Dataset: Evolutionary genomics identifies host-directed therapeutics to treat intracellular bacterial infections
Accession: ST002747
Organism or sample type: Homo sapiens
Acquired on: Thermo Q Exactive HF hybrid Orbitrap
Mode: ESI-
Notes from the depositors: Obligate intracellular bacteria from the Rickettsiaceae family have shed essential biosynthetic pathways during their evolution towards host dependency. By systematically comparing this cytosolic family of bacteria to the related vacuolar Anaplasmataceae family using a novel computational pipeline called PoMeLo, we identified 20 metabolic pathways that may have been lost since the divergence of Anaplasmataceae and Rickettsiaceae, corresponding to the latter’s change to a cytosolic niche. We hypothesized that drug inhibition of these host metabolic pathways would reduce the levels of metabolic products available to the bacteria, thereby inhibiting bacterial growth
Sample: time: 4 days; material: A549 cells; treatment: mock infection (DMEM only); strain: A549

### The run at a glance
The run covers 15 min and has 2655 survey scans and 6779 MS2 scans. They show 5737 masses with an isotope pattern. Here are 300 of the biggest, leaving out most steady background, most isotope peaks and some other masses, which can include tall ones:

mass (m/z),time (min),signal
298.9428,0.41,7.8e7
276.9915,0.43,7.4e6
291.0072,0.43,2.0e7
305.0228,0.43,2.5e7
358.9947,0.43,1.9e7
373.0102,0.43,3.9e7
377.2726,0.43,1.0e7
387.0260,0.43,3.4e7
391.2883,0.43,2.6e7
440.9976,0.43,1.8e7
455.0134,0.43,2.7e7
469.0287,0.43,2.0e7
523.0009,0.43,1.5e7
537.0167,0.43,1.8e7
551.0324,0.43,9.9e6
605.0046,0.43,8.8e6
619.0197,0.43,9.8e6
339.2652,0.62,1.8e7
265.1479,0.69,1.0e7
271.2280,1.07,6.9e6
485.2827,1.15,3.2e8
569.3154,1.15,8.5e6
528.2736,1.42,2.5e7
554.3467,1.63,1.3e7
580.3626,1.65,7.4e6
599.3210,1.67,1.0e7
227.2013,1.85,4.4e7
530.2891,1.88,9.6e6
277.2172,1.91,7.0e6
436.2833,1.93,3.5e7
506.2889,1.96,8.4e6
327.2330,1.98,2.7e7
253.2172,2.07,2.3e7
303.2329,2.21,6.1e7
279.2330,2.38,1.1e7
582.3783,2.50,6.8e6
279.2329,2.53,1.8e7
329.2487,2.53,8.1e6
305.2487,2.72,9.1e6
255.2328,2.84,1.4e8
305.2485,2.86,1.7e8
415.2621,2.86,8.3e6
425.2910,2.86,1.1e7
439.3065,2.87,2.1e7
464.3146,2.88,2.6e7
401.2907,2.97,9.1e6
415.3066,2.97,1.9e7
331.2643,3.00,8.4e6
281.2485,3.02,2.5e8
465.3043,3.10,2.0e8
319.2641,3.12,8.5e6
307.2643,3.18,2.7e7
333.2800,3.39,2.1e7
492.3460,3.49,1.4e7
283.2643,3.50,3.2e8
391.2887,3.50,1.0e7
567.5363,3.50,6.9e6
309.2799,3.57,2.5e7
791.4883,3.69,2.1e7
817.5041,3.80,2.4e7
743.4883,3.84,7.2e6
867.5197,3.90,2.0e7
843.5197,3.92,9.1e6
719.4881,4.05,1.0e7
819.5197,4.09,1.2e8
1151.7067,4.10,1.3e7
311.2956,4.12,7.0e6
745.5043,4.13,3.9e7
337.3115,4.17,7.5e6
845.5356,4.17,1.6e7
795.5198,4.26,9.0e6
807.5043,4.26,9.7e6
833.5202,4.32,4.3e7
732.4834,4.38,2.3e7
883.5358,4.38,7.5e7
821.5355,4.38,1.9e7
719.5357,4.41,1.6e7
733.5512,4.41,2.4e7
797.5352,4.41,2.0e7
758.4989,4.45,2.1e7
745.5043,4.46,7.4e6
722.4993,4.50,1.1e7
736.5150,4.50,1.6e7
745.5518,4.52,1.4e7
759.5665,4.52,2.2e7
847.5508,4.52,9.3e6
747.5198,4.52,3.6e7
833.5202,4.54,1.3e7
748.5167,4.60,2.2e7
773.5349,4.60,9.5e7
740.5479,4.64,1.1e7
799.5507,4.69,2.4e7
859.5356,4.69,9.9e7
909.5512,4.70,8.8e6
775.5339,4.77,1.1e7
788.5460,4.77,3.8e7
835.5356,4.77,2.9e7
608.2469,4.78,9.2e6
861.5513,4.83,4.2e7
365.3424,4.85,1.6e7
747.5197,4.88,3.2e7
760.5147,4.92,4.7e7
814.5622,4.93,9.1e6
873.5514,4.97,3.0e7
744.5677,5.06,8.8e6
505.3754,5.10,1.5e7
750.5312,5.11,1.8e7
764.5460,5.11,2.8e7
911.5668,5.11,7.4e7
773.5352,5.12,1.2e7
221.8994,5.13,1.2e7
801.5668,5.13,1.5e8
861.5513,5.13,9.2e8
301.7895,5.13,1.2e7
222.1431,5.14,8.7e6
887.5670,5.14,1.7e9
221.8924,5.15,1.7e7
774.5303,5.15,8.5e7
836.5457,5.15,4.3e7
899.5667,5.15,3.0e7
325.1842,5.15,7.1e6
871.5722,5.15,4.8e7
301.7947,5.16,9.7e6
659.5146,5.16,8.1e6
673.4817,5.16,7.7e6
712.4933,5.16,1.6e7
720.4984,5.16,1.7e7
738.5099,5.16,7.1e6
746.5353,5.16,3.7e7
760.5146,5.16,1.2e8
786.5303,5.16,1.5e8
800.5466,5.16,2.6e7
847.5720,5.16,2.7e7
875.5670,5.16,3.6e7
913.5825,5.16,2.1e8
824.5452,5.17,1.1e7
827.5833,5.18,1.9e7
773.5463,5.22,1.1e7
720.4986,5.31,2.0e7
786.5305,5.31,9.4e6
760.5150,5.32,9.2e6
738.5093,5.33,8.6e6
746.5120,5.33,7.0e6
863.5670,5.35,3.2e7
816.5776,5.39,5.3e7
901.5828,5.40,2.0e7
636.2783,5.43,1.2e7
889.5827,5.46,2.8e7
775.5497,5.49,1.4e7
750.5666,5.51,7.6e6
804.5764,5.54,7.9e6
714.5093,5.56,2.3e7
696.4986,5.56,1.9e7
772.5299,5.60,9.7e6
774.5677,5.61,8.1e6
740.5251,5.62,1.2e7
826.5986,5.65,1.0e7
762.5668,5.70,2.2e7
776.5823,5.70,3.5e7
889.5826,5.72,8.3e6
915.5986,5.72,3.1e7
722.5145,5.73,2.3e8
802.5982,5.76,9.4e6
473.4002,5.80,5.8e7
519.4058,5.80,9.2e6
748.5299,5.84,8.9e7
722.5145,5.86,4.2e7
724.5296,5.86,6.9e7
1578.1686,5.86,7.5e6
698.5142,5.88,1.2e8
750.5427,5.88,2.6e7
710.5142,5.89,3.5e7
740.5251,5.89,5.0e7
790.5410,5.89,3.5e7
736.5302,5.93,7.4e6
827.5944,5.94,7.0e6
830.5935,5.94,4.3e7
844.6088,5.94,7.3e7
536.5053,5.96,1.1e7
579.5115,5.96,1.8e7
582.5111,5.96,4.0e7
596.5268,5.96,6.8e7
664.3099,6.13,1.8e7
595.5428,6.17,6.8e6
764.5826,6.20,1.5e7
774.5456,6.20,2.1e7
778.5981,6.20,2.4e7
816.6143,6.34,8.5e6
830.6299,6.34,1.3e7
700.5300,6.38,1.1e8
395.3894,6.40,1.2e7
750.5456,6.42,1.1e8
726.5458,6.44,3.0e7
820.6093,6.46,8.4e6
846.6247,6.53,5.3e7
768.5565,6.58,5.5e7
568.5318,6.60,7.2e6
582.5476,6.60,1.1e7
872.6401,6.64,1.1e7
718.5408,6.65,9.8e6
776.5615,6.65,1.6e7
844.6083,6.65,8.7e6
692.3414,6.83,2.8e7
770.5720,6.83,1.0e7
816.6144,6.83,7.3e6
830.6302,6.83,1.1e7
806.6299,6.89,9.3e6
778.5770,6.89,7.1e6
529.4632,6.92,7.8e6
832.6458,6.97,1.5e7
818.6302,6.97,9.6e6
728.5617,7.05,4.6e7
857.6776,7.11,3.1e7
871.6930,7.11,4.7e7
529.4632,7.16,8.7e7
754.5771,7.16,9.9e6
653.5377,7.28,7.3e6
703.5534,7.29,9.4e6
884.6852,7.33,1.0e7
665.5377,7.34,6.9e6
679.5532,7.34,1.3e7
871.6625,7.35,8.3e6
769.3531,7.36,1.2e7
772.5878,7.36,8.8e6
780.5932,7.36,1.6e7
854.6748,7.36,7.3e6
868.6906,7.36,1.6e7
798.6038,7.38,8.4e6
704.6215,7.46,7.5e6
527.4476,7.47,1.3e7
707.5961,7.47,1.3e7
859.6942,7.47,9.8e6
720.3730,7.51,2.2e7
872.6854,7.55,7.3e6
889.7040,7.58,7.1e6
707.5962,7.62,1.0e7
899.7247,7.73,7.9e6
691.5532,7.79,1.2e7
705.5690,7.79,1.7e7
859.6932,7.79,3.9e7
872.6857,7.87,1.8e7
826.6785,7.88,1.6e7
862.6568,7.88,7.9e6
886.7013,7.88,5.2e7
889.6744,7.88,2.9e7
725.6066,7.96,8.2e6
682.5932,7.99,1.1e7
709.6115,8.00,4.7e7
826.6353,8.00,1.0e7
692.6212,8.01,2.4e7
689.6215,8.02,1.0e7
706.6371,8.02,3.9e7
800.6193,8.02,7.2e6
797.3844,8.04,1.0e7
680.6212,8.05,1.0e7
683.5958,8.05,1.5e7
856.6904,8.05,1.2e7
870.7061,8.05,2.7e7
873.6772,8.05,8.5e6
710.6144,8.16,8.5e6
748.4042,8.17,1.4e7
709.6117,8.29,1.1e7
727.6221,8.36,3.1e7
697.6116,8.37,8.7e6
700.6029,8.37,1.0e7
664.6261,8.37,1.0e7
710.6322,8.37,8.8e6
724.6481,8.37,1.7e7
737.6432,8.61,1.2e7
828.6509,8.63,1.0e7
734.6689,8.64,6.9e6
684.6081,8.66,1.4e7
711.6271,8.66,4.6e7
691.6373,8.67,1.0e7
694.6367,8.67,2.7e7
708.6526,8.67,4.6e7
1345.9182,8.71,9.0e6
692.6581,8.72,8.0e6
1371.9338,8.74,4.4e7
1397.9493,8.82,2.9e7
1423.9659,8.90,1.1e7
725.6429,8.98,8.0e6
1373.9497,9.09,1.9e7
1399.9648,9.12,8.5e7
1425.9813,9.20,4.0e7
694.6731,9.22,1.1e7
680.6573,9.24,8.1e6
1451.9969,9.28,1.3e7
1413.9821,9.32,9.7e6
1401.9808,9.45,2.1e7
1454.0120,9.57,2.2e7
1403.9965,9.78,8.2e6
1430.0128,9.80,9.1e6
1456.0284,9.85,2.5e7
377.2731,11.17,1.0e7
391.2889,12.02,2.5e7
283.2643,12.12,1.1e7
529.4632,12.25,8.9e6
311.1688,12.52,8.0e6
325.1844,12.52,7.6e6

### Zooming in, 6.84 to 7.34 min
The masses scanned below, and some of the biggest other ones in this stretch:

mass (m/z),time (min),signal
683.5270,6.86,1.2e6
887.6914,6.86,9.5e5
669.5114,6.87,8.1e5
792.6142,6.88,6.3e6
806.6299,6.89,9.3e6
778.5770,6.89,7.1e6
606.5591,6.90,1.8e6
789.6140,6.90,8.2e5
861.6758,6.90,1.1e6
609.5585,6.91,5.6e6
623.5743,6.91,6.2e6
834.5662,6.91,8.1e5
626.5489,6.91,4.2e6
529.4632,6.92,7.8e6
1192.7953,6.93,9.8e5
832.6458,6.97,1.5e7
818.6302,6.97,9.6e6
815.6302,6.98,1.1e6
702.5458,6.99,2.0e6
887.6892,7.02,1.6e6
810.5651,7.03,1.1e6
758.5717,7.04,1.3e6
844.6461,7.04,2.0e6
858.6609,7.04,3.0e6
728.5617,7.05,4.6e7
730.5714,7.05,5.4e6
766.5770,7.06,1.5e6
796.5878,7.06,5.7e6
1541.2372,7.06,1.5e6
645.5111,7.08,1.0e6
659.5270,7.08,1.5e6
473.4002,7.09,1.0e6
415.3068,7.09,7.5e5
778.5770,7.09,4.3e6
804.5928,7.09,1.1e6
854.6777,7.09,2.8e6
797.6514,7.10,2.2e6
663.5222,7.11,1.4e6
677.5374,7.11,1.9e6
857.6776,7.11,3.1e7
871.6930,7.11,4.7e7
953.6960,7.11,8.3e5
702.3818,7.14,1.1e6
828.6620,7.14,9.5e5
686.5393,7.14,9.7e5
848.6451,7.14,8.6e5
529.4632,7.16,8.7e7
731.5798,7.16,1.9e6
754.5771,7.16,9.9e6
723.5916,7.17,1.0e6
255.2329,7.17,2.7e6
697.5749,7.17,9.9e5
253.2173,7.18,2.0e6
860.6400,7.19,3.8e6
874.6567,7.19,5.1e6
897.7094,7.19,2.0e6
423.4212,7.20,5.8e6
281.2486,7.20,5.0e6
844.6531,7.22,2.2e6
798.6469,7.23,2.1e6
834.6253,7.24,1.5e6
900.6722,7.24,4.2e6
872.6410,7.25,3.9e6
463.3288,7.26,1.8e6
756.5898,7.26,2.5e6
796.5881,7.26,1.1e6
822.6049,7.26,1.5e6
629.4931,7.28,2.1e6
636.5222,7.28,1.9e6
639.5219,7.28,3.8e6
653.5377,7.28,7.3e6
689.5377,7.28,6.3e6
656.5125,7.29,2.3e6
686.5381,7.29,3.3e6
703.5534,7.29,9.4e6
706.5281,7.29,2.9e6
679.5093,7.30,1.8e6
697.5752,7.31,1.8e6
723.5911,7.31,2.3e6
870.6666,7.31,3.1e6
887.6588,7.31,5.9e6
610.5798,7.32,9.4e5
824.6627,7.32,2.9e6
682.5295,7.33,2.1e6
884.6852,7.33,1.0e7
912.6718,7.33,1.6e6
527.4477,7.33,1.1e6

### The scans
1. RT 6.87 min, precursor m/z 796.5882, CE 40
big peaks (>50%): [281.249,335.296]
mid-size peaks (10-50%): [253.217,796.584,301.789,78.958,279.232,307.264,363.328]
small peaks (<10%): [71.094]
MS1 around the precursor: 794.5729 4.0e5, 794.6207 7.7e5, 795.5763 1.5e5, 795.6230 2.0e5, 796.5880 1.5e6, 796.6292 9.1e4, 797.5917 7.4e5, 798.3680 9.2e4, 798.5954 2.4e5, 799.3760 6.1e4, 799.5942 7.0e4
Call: C45H83NO8P-; most likely C45H84NO8P as [M-H]-. No structure assigned. Estimated probability 0.97. Class: Glycerophospholipids.
Peak formulas, by exact mass:
  253.217 C16H29O2-
  279.232 C18H31O2-
  281.249 C18H33O2-
  307.264 C20H35O2-
  335.296 C22H39O2-
  796.584 C45H83NO8P- (precursor)

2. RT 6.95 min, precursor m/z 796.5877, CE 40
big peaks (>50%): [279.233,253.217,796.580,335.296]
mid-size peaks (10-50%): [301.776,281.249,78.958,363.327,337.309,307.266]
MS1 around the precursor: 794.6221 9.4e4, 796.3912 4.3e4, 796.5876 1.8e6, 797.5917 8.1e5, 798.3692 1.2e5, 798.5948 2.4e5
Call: Lipid: PE 40:3 (C45H84NO8P, [M-H]-). Only the total of carbons and double bonds is known.
Peak formulas, by exact mass:
  253.217 C16H29O2-
  279.233 C18H31O2-
  281.249 C18H33O2-
  335.296 C22H39O2-
  363.327 C24H43O2-
  796.580 C45H83NO8P- (precursor)

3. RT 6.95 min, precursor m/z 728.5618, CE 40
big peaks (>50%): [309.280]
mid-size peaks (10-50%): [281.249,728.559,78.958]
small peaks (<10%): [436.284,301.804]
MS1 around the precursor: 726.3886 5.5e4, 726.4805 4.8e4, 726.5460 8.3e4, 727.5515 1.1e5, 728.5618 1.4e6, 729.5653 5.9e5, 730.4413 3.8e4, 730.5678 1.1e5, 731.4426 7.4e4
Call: [M-H]- of PE O-36:2, C41H80NO7P. Estimated probability 0.95.
Peak formulas, by exact mass:
  281.249 C18H33O2-
  309.280 C20H37O2-
  436.284 C21H43NO6P-
  728.559 C41H79NO7P- (precursor)

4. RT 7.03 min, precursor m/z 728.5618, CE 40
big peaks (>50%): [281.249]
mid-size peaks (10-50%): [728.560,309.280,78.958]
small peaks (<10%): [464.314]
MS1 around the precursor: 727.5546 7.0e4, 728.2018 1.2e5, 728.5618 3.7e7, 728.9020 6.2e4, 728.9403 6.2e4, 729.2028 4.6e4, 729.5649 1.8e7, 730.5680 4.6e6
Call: Ion formula C41H79NO7P-; adduct and structure open. Estimated probability 1.00.
Peak formulas, by exact mass:
  281.249 C18H33O2-
  309.280 C20H37O2-
  464.314 C23H47NO6P-
  728.560 C41H79NO7P- (precursor)

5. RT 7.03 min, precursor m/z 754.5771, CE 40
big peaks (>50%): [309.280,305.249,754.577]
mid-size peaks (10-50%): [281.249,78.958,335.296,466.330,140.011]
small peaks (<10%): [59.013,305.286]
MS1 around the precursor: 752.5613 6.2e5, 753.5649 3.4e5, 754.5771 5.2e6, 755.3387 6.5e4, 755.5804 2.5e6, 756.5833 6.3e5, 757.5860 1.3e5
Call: C43H81NO7P-; most likely C43H82NO7P as [M-H]-. No structure assigned. Estimated probability 0.95.
Peak formulas, by exact mass:
  140.011 C2H7NO4P-
  281.249 C18H33O2-
  305.249 C20H33O2-
  309.280 C20H37O2-
  335.296 C22H39O2-
  466.330 C23H49NO6P-
  754.577 C43H81NO7P- (precursor)

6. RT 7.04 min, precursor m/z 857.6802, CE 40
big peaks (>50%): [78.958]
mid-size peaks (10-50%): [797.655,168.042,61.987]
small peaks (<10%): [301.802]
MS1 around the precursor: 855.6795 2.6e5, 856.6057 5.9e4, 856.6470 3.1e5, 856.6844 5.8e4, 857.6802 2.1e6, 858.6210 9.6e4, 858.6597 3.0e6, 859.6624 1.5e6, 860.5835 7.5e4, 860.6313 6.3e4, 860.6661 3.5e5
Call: sphingomyelin; SM 42:2;O2; C47H93N2O6P; [M+HCOO]-. Sum composition; the individual chains are not resolved.
Peak formulas, by exact mass:
  168.042 C8H8O4-•
  797.655 C46H90N2O6P- (loss of C2H4O2)

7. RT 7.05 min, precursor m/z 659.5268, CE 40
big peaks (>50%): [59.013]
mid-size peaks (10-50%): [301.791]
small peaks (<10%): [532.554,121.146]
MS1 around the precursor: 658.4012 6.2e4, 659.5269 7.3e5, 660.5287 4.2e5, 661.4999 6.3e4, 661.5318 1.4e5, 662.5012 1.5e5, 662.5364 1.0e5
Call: Ion formula probably C41H71O6-.

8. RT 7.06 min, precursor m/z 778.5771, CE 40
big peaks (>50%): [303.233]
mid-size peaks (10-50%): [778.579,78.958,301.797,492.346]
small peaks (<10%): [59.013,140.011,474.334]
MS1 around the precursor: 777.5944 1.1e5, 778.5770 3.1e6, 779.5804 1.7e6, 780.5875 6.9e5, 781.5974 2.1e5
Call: C45H81NO7P-; most likely C45H82NO7P as [M-H]-. No structure assigned. Estimated probability 0.97. Class: Glycerophospholipids.
Peak formulas, by exact mass:
  140.011 C2H7NO4P-
  303.233 C20H31O2-
  474.334 C25H49NO5P-
  492.346 C25H51NO6P-
  778.579 C45H81NO7P- (precursor)

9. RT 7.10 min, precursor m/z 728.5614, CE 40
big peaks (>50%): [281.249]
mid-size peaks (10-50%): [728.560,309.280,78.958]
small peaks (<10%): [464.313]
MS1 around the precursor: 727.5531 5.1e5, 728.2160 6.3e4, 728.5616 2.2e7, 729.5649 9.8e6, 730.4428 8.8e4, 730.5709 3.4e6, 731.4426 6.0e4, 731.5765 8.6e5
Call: C41H79NO7P-; most likely C41H80NO7P as [M-H]-. No structure assigned. Estimated probability 0.97.
Peak formulas, by exact mass:
  281.249 C18H33O2-
  309.280 C20H37O2-
  464.313 C23H47NO6P-
  728.560 C41H79NO7P- (precursor)

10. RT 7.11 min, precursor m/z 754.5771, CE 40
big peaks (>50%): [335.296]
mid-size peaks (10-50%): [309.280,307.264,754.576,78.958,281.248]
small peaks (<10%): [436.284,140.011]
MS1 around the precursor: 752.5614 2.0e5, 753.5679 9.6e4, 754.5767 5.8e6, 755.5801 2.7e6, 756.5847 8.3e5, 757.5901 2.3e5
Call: C43H81NO7P-; most likely C43H82NO7P as [M-H]-. No structure assigned. Estimated probability 0.97. Class: Glycerophospholipids.
Peak formulas, by exact mass:
  140.011 C2H7NO4P-
  281.248 C18H33O2-
  307.264 C20H35O2-
  309.280 C20H37O2-
  335.296 C22H39O2-
  436.284 C21H43NO6P-
  754.576 C43H81NO7P- (precursor)

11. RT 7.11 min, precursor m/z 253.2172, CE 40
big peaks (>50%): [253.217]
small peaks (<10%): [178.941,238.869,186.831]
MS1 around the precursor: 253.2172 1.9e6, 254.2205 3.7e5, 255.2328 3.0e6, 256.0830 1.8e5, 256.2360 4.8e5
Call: Ion formula probably C16H29O2-. This scan alone may not settle the call.

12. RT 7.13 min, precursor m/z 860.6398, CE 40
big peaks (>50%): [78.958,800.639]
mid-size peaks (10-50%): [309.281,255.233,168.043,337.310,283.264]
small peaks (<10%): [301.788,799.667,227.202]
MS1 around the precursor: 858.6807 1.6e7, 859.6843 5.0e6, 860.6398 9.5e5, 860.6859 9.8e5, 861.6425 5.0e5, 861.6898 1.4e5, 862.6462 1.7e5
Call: Ion formula probably C47H91NO10P-. The spectrum may be mixed.

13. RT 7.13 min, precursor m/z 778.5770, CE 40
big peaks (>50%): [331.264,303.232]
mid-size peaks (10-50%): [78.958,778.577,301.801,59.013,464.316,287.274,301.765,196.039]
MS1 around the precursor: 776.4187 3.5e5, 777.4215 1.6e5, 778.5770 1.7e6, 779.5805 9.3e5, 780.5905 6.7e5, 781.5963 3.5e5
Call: Tentatively the lipid PE 40:3 (C45H84NO8P, [M-H-H2O]-). This ion alone may not settle the call. Estimated probability 0.68.
Peak formulas, by exact mass:
  78.958 O3P-
  287.274 C21H35-
  303.232 C20H31O2-
  331.264 C22H35O2-
  778.577 C45H81NO7P- (precursor)

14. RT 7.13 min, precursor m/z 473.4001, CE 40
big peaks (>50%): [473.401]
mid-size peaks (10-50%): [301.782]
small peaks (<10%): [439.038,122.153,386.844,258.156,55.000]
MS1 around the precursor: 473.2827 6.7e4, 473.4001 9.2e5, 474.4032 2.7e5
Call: Ion formula probably C31H53O3-. This scan alone may not settle the call.

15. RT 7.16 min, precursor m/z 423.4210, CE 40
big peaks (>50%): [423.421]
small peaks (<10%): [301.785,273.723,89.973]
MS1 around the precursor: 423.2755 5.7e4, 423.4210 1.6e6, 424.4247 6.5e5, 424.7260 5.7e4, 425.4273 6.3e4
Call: Ion formula probably C28H55O2-.

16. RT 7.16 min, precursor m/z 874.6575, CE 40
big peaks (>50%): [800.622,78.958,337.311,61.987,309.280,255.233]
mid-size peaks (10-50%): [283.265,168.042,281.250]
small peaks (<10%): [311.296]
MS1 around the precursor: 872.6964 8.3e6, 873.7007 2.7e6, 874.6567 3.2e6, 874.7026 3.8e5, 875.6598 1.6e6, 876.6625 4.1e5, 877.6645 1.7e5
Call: Ion formula C48H93NO10P-; adduct and structure open.

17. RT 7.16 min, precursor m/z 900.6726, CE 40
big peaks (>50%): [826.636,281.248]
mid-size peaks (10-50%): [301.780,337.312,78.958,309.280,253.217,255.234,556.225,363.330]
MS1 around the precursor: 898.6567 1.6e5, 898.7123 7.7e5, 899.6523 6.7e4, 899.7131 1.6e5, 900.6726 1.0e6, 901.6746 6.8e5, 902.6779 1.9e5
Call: phosphatidylcholine; PC 40:2; C48H92NO8P; [M+CH3COO]-. Only the total of carbons and double bonds is known.
Peak formulas, by exact mass:
  253.217 C16H29O2-
  281.248 C18H33O2-
  309.280 C20H37O2-
  337.312 C22H41O2-

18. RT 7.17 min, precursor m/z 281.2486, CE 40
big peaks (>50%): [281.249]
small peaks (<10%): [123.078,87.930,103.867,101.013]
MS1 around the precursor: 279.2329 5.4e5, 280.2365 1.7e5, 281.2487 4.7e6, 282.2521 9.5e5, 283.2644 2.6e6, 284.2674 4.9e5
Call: Ion formula probably C18H33O2-. This scan alone may not settle the call.

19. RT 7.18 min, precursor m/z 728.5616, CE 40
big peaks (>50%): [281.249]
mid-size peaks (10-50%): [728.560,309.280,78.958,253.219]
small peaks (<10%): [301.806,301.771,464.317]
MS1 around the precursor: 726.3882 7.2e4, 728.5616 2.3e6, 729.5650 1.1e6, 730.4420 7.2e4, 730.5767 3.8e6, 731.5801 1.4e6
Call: [M-H]- of PE O-36:2, C41H80NO7P. This scan alone may not settle the call. Estimated probability 0.90.
Peak formulas, by exact mass:
  78.958 O3P-
  281.249 C18H33O2-
  309.280 C20H37O2-
  728.560 C41H79NO7P- (precursor)

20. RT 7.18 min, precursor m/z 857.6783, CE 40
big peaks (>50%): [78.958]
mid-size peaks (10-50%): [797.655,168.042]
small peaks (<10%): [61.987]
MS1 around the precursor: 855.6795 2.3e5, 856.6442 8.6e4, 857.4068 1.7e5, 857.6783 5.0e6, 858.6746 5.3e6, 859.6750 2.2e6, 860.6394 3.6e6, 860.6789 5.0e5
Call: [M+HCOO]- of SM 42:2;O2, C47H93N2O6P (rule-based lipid annotation).
Peak formulas, by exact mass:
  168.042 C4H11NO4P-
  797.655 C46H90N2O6P- (loss of C2H4O2)

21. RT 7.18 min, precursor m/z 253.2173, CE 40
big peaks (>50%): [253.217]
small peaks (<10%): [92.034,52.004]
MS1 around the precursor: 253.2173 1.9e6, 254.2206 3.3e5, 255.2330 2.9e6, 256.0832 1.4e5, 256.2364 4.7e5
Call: Ion formula probably C16H29O2-. This scan alone may not settle the call.

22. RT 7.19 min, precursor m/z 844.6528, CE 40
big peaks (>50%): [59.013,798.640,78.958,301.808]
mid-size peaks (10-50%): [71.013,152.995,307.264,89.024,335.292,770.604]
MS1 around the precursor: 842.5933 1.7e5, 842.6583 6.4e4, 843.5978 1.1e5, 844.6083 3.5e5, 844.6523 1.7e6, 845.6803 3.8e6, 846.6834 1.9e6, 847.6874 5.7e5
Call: Ion formula C47H90NO11-; adduct and structure open. This ion alone may not settle the call.

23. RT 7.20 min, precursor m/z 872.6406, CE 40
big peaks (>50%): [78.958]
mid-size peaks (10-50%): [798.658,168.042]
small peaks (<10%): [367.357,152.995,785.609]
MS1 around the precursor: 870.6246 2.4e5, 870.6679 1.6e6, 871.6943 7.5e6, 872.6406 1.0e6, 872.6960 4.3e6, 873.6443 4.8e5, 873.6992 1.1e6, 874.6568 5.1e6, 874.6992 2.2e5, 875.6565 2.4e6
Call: Ion formula C48H91NO10P-; adduct and structure open. The spectrum may be mixed.

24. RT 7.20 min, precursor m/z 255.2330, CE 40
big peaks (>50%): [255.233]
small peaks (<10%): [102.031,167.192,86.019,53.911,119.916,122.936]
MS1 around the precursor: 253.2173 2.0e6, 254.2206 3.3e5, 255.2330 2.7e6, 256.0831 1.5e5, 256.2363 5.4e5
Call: Ion formula probably C16H31O2-. This scan alone may not settle the call.

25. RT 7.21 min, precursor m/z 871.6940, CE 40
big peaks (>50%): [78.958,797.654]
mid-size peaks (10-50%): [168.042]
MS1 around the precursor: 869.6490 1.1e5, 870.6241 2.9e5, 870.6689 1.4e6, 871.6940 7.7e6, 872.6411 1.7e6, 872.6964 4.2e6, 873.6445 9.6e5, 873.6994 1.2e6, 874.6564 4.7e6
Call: Appears at about the same time as scan 6, and together they fit one molecule, C47H93N2O6P, as [M+HCOO]- there and [M+CH3COO]- here. The ion is then C49H96N2O8P-.

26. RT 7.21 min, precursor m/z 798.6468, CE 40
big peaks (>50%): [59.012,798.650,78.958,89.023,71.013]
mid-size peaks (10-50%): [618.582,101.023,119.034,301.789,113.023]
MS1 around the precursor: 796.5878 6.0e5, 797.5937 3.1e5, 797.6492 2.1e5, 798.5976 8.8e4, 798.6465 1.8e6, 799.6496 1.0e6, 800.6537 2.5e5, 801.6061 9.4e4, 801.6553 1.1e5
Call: Appears at about the same time as scan 22, and the two masses fit one molecule, C46H89NO9, as [M+HCOO]- there and [M-H]- here. That would make the ion C46H88NO9-.

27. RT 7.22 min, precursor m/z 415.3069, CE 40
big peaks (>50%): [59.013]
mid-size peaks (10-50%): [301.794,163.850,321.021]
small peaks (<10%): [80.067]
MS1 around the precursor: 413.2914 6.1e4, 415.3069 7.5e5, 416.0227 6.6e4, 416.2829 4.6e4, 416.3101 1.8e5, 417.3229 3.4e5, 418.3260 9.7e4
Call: Ion formula probably C23H43O6-.

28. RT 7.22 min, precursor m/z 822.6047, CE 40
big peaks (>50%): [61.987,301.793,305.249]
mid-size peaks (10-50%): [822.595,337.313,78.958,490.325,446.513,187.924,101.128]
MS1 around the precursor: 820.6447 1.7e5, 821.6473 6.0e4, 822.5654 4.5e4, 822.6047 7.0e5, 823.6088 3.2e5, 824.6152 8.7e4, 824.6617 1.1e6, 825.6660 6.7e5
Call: Ion formula C47H85NO8P-; adduct and structure open. This scan alone may not settle the call.

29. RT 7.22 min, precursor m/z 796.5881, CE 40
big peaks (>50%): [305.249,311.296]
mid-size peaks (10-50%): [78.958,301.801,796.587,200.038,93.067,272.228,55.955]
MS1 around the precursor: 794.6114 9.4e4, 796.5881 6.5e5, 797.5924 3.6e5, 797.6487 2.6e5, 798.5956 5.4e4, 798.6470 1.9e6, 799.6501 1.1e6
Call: Ion formula probably C45H83NO8P-. Estimated probability 0.73. Class: Glycerophospholipids.
Peak formulas, by exact mass:
  78.958 O3P-
  305.249 C20H33O2-
  311.296 C20H39O2-
  796.587 C45H83NO8P- (precursor)

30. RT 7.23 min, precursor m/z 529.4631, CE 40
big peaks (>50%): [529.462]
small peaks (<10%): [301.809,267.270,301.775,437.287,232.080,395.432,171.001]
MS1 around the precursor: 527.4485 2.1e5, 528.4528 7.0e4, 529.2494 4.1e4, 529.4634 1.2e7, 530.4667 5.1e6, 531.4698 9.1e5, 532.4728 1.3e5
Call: Ion formula probably C35H61O3-. This scan alone may not settle the call.

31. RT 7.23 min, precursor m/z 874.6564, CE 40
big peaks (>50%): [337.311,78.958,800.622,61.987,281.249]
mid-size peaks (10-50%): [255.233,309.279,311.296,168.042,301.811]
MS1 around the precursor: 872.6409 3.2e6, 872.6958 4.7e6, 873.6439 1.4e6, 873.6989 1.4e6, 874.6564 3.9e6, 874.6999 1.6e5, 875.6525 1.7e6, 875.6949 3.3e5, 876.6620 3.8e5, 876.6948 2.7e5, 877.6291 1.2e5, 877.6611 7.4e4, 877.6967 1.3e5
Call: Ion formula C48H93NO10P-; adduct and structure open. Estimated probability 0.98. Class: Glycerophospholipids.
Peak formulas, by exact mass:
  168.042 C4H11NO4P-
  255.233 C16H31O2-
  281.249 C18H33O2-
  309.279 C20H37O2-
  311.296 C20H39O2-
  337.311 C22H41O2-

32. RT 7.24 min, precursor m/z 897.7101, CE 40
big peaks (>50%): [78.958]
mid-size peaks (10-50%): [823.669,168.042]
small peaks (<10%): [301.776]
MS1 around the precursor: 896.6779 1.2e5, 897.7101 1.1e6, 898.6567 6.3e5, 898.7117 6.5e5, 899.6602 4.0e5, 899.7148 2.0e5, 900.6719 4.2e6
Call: Ion formula probably C51H98N2O8P-.

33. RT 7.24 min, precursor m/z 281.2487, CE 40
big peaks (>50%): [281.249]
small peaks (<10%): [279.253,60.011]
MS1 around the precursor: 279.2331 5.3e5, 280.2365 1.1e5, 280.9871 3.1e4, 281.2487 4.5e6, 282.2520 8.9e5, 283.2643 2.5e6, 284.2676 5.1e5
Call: Ion formula probably C18H33O2-. This scan alone may not settle the call.

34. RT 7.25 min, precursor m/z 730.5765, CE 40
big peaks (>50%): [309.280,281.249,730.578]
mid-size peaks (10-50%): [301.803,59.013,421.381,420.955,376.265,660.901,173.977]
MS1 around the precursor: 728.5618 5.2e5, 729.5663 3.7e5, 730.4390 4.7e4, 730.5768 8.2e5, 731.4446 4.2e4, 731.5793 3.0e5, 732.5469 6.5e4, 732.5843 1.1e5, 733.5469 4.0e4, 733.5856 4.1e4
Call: C41H81NO7P-; most likely C41H82NO7P as [M-H]-. No structure assigned. Estimated probability 0.86. Class: Glycerophospholipids.
Peak formulas, by exact mass:
  281.249 C18H33O2-
  309.280 C20H37O2-
  421.381 C24H54O3P-
  730.578 C41H81NO7P- (precursor)

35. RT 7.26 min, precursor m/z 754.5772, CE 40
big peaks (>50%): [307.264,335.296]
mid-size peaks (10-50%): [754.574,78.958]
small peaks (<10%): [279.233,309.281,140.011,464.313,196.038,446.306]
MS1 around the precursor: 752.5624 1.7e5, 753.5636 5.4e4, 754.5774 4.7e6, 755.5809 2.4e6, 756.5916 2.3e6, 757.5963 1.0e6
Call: C43H81NO7P-; most likely C43H82NO7P as [M-H]-. No structure assigned. Estimated probability 0.97. Class: Glycerophospholipids.
Peak formulas, by exact mass:
  140.011 C2H7NO4P-
  196.038 C5H11NO5P-
  279.233 C18H31O2-
  307.264 C20H35O2-
  335.296 C22H39O2-
  754.574 C43H81NO7P- (precursor)

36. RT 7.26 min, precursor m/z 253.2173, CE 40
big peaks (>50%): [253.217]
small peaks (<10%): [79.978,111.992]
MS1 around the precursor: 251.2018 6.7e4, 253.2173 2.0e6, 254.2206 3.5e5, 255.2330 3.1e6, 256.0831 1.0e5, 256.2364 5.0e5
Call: Ion formula C16H29O2-; adduct and structure open. This scan alone may not settle the call.

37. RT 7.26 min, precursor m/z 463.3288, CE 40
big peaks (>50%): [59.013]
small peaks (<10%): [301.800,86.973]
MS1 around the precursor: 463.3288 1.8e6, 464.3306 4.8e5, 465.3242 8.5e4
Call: Ion formula probably C24H47O8-.

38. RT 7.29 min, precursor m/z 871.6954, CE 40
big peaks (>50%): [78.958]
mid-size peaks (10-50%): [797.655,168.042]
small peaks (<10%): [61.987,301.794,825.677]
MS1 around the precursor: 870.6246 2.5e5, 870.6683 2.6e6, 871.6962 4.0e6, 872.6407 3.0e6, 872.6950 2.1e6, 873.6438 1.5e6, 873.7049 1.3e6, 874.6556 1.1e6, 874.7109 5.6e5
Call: This mass peaks at the same time as that of scan 6, and together they fit one molecule, C47H93N2O6P, as [M+HCOO]- there and [M+CH3COO]- here. The ion is then C49H96N2O8P-.

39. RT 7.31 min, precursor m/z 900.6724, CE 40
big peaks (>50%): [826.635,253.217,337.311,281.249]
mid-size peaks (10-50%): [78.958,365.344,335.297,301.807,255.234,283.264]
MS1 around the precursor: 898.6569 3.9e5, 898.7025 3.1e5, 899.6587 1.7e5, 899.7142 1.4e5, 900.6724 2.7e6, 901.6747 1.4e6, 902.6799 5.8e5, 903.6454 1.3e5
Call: [M+CH3COO]- of PC 40:2, C48H92NO8P (rule-based lipid annotation). Only the total of carbons and double bonds is known.
Peak formulas, by exact mass:
  253.217 C16H29O2-
  255.234 C16H31O2-
  281.249 C18H33O2-
  283.264 C18H35O2-
  337.311 C22H41O2-

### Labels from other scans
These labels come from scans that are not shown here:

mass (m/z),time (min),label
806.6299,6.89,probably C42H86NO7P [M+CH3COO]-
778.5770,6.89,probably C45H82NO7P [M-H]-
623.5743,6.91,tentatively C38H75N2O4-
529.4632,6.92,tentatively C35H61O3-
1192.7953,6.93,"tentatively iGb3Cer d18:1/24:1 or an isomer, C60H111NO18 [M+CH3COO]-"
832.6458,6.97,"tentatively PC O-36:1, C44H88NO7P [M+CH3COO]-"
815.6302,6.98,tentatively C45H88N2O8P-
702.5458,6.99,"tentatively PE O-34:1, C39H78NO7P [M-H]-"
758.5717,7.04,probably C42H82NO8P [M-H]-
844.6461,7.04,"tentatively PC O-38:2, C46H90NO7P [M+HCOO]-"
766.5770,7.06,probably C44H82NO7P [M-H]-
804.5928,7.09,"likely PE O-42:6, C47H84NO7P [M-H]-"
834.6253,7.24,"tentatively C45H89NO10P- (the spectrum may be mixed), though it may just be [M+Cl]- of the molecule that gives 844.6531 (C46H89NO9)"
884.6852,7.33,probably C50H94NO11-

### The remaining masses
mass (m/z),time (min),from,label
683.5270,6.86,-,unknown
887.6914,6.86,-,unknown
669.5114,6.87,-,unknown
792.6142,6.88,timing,probably [M+HCOO]- of the molecule that gives 806.6299 (C42H86NO7P)
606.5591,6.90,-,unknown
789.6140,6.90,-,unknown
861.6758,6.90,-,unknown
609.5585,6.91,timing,probably [M+HCOO]- of the molecule that gives 623.5743 (tentatively C36H72N2O2)
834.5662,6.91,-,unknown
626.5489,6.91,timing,probably [M+NO3]- of the molecule that gives 623.5743 (tentatively C36H72N2O2)
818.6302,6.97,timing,probably [M+HCOO]- of the molecule that gives 832.6458 (tentatively PC O-36:1)
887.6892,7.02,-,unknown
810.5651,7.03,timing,probably [M-H+CH3COONa]- of the molecule that gives 728.5617 (PE O-36:2)
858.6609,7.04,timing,probably [M+CH3COO]- of the molecule that gives 844.6461 (tentatively PC O-38:2)
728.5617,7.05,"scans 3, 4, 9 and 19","PE O-36:2, C41H80NO7P [M-H]-"
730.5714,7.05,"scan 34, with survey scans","probably an isotope peak of 728.5617, and not the ion that its scan alone suggests"
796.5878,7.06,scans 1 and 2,"PE 40:3, C45H84NO8P [M-H]-"
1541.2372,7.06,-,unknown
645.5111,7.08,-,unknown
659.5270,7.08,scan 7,tentatively C41H71O6-
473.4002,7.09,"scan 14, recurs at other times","tentatively C31H53O3- (perhaps background, or a peak's tail)"
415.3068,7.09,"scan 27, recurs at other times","tentatively C23H43O6- (perhaps background, or a peak's tail)"
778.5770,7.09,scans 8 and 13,"tentatively PE 40:3, C45H84NO8P [M-H-H2O]-"
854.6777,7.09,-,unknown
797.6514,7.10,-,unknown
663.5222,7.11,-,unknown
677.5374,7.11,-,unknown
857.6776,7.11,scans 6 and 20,"SM 42:2;O2, C47H93N2O6P [M+HCOO]-"
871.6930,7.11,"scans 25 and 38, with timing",probably [M+CH3COO]- of the molecule that gives 857.6776 (SM 42:2;O2)
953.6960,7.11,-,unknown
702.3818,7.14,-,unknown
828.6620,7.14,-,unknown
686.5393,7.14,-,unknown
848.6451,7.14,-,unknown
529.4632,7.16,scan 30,tentatively C35H61O3-
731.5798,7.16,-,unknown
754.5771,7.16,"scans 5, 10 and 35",probably C43H82NO7P [M-H]-
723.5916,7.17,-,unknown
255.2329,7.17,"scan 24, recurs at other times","tentatively C16H31O2- (perhaps background, or a peak's tail)"
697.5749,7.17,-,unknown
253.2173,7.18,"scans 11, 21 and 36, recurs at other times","tentatively C16H29O2- (perhaps background, or a peak's tail)"
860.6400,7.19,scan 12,tentatively C47H91NO10P- (the spectrum may be mixed)
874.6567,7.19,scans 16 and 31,probably C48H93NO10P-
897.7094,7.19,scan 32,tentatively C51H98N2O8P-
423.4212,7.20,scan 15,tentatively C28H55O2-
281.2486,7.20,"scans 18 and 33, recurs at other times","tentatively C18H33O2- (perhaps background, or a peak's tail)"
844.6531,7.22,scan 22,"probably C47H90NO11-, which with 798.6469 fits [M+HCOO]- of C46H89NO9"
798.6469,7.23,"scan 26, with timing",probably [M-H]- of the molecule that gives 844.6531 (C46H89NO9)
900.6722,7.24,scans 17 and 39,"PC 40:2, C48H92NO8P [M+CH3COO]-"
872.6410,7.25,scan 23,probably C48H91NO10P- (the spectrum may be mixed)
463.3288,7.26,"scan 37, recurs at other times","tentatively C24H47O8- (perhaps background, or a peak's tail)"
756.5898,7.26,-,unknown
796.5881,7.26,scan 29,tentatively C45H83NO8P-
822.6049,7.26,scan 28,probably C47H85NO8P-
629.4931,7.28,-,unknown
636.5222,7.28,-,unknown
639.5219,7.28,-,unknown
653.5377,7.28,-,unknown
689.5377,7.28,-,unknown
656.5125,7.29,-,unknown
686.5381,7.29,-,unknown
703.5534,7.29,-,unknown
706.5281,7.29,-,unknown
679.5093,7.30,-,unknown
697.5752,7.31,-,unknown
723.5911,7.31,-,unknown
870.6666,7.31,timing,probably [M+HCOO]- of the molecule that gives 884.6852 (C48H91NO9)
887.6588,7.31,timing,probably [M+NO3]- of the molecule that gives 884.6852 (C48H91NO9)
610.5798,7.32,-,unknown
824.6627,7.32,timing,probably [M-H]- of the molecule that gives 884.6852 (C48H91NO9)
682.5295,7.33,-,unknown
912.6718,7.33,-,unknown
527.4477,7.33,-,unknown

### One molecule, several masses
- At 6.89 min, 2 masses probably come from one molecule, C42H86NO7P: 806.6299 [M+CH3COO]- and 792.6142 [M+HCOO]-.
- At 6.91 min, 3 masses probably come from one molecule, C36H72N2O2: 623.5743 [M+CH3COO]-, 609.5585 [M+HCOO]- and 626.5489 [M+NO3]-.
- At 6.97 min, 2 masses probably come from one molecule, tentatively PC O-36:1 (C44H88NO7P): 832.6458 [M+CH3COO]- and 818.6302 [M+HCOO]-.
- At 7.04 min, 2 masses probably come from one molecule, tentatively PC O-38:2 (C46H90NO7P): 844.6461 [M+HCOO]- and 858.6609 [M+CH3COO]-.
- At 7.05 min, 2 masses probably come from one molecule, PE O-36:2 (C41H80NO7P): 728.5617 [M-H]- and 810.5651 [M-H+CH3COONa]-.
- At 7.11 min, 2 masses probably come from one molecule, SM 42:2;O2 (C47H93N2O6P): 857.6776 [M+HCOO]- and 871.6930 [M+CH3COO]-.
- At 7.22 min, 2 masses probably come from one molecule, C46H89NO9: 844.6531 [M+HCOO]- and 798.6469 [M-H]-.
- At 7.33 min, 4 masses probably come from one molecule, C48H91NO9: 884.6852 [M+CH3COO]-, 824.6627 [M-H]-, 870.6666 [M+HCOO]- and 887.6588 [M+NO3]-.